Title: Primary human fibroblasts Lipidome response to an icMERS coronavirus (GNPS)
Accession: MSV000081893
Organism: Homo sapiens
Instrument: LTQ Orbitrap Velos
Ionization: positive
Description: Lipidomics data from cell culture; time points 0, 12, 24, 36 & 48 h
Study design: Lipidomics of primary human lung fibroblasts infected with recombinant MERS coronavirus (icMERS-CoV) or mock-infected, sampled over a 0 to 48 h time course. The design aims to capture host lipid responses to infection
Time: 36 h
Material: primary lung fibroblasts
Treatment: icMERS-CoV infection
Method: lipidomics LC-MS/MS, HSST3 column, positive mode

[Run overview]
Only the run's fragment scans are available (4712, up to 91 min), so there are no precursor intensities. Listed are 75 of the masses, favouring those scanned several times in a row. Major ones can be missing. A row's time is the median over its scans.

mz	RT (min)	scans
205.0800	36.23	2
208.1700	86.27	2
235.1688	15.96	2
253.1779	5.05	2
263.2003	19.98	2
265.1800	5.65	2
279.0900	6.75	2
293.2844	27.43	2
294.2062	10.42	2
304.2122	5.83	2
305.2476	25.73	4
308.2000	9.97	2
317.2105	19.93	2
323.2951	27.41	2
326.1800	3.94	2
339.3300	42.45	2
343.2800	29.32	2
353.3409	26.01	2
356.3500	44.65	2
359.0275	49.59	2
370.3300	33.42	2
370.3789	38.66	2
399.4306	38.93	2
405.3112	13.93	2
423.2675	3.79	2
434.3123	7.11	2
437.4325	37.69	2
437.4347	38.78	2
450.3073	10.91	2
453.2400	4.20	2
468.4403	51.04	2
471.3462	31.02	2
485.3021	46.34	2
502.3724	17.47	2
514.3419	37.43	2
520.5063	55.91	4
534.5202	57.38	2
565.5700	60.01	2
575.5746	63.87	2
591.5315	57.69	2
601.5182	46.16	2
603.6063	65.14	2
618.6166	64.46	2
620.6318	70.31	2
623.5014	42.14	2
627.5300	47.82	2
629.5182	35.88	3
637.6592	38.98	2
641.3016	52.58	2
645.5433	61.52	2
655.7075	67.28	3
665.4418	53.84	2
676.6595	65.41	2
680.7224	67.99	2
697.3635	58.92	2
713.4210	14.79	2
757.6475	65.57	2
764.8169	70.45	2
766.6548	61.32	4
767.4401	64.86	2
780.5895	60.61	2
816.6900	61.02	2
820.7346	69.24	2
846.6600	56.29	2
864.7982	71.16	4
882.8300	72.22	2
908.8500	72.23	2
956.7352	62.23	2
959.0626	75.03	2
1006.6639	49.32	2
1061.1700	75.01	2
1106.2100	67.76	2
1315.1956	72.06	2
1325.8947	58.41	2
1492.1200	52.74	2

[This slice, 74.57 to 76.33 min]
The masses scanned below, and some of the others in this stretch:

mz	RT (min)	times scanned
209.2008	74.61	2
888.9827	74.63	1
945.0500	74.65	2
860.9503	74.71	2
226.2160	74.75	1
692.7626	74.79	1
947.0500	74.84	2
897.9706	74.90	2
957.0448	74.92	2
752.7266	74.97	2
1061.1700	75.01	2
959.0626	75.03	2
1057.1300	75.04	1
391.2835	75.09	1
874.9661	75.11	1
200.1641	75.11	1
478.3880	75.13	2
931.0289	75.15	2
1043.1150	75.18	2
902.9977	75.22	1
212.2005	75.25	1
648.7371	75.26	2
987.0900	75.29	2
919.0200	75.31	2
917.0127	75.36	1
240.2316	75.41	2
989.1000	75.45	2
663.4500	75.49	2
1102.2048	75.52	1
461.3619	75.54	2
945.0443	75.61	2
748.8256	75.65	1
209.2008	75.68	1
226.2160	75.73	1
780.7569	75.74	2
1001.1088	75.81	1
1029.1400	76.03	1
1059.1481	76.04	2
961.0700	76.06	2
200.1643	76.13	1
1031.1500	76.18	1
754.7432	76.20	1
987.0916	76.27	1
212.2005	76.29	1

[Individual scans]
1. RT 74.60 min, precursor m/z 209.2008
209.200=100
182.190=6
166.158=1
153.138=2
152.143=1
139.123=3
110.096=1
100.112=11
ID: C13H25N2+; most likely C13H24N2 as [M+H]+. No structure assigned.
Peak formulas, by exact mass: 209.200: C13H25N2+ precursor; 182.190: C12H24N+ loss of HCN; 166.158: C11H20N+ loss of C2H5N; 153.138: C9H17N2+ loss of C4H8; 152.143: C10H18N+ loss of C3H7N; 139.123: C8H15N2+ loss of C5H10; 110.096: C7H12N+ loss of C6H13N; 100.112: C6H14N+ loss of C7H11N

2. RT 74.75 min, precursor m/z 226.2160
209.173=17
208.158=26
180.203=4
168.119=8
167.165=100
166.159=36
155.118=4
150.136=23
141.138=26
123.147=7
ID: Tentative composition C14H28NO+. Much of the strong signal is not assigned to this ion.

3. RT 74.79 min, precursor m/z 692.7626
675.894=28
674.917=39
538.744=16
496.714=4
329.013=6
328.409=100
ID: Reads as inorganic or metal-containing ion. A better scan would help confirm this.

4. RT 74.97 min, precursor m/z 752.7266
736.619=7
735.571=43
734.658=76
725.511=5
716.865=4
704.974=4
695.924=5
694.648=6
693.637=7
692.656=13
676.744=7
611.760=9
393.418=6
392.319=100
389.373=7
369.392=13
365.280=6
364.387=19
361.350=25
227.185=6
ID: Tentative composition C51H94NO2+.

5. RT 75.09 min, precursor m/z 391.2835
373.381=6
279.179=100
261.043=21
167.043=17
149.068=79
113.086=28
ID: Tentative composition C24H39O4+. A better scan would help confirm this. Much of the strong signal is not assigned to this ion.

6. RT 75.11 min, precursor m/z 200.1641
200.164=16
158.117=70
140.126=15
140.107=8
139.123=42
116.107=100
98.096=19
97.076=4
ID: C11H22NO2+; most likely C11H21NO2 as [M+H]+. No structure assigned.
Peak formulas, by exact mass: 200.164: C11H22NO2+ precursor; 158.117: C8H16NO2+ loss of C3H6; 140.107: C8H14NO+ loss of C3H8O; 116.107: C6H14NO+ loss of C5H8O; 98.096: C6H12N+ loss of C5H10O2

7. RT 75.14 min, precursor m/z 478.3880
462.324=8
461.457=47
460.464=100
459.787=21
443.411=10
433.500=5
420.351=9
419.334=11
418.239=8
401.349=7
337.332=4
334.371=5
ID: Tentative composition C29H52NO4+. A better scan would help confirm this. Much of the strong signal is not assigned to this ion.

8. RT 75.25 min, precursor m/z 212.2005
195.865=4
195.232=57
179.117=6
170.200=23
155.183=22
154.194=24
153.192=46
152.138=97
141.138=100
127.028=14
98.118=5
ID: Tentative composition C13H26NO+. A better scan would help confirm this. Much of the strong signal is not assigned to this ion.

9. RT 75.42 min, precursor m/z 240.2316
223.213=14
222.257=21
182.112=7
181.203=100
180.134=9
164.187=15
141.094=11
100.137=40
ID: Composition C15H30NO+; not identified further. A better scan would help confirm this. Much of the strong signal is not assigned to this ion.

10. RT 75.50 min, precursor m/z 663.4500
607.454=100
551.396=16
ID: Composition C42H64O4P+; not identified further. A better scan would help confirm this. Much of the strong signal is not assigned to this ion.

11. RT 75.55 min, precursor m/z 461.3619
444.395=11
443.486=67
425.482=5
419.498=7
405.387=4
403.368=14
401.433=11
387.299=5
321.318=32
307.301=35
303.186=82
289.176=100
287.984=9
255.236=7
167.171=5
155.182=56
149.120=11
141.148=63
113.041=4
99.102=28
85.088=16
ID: Composition C29H49O4+; not identified further. A better scan would help confirm this. Much of the strong signal is not assigned to this ion.

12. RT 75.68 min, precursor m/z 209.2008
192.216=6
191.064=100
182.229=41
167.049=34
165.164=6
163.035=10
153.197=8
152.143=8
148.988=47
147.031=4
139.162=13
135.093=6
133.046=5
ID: Composition C13H25N2+; not identified further. A better scan would help confirm this. Much of the strong signal is not assigned to this ion.

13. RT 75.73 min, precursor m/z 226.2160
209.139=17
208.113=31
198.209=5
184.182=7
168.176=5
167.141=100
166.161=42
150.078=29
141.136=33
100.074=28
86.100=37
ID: Tentative composition C14H28NO+. Much of the strong signal is not assigned to this ion.

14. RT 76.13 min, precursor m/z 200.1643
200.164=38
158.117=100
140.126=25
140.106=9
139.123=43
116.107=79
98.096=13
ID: C11H22NO2+; most likely C11H21NO2 as [M+H]+. No structure assigned.
Peak formulas, by exact mass: 200.164: C11H22NO2+ precursor; 158.117: C8H16NO2+ loss of C3H6; 140.106: C8H14NO+ loss of C3H8O; 116.107: C6H14NO+ loss of C5H8O; 98.096: C6H12N+ loss of C5H10O2

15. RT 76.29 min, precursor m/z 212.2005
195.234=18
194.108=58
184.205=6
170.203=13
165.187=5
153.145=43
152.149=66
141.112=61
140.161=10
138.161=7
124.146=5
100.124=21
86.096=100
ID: Tentative composition C13H26NO+. Much of the strong signal is not assigned to this ion.

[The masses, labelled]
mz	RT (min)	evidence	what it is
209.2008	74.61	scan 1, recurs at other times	probably C13H24N2 [M+H]+ (perhaps background, or a peak's tail)
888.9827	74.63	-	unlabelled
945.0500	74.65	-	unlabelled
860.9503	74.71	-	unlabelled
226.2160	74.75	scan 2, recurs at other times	tentatively C14H28NO+ (the spectrum may be mixed) (perhaps background, or a peak's tail)
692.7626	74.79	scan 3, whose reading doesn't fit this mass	unlabelled
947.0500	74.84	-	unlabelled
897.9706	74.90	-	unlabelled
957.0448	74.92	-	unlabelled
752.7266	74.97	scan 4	tentatively C51H94NO2+
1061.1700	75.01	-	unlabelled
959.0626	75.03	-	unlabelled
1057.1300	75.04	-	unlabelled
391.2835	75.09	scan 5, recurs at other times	tentatively C24H39O4+ (the spectrum may be mixed) (perhaps background, or a peak's tail)
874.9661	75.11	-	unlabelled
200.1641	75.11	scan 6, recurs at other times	probably C11H21NO2 [M+H]+ (perhaps background, or a peak's tail)
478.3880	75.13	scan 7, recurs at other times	tentatively C29H52NO4+ (the spectrum may be mixed) (perhaps background, or a peak's tail)
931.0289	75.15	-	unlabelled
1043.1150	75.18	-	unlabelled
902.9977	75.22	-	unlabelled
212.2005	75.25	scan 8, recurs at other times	tentatively C13H26NO+ (the spectrum may be mixed) (perhaps background, or a peak's tail)
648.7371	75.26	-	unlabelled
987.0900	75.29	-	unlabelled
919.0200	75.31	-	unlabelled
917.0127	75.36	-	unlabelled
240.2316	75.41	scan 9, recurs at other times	probably C15H30NO+ (the spectrum may be mixed) (perhaps background, or a peak's tail)
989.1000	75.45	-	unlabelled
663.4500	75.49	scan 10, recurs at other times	probably C42H64O4P+ (the spectrum may be mixed) (perhaps background, or a peak's tail)
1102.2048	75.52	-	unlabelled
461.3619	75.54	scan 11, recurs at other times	probably C29H49O4+ (the spectrum may be mixed) (perhaps background, or a peak's tail)
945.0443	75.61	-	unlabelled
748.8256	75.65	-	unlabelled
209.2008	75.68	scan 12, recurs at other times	probably C13H25N2+ (the spectrum may be mixed) (perhaps background, or a peak's tail)
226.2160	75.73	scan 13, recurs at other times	tentatively C14H28NO+ (the spectrum may be mixed) (perhaps background, or a peak's tail)
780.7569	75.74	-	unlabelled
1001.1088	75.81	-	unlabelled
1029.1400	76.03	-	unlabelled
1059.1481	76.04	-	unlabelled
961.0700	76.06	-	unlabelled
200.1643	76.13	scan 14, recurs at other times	probably C11H21NO2 [M+H]+ (perhaps background, or a peak's tail)
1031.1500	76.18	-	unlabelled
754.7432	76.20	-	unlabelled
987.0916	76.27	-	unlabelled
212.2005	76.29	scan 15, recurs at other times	tentatively C13H26NO+ (the spectrum may be mixed) (perhaps background, or a peak's tail)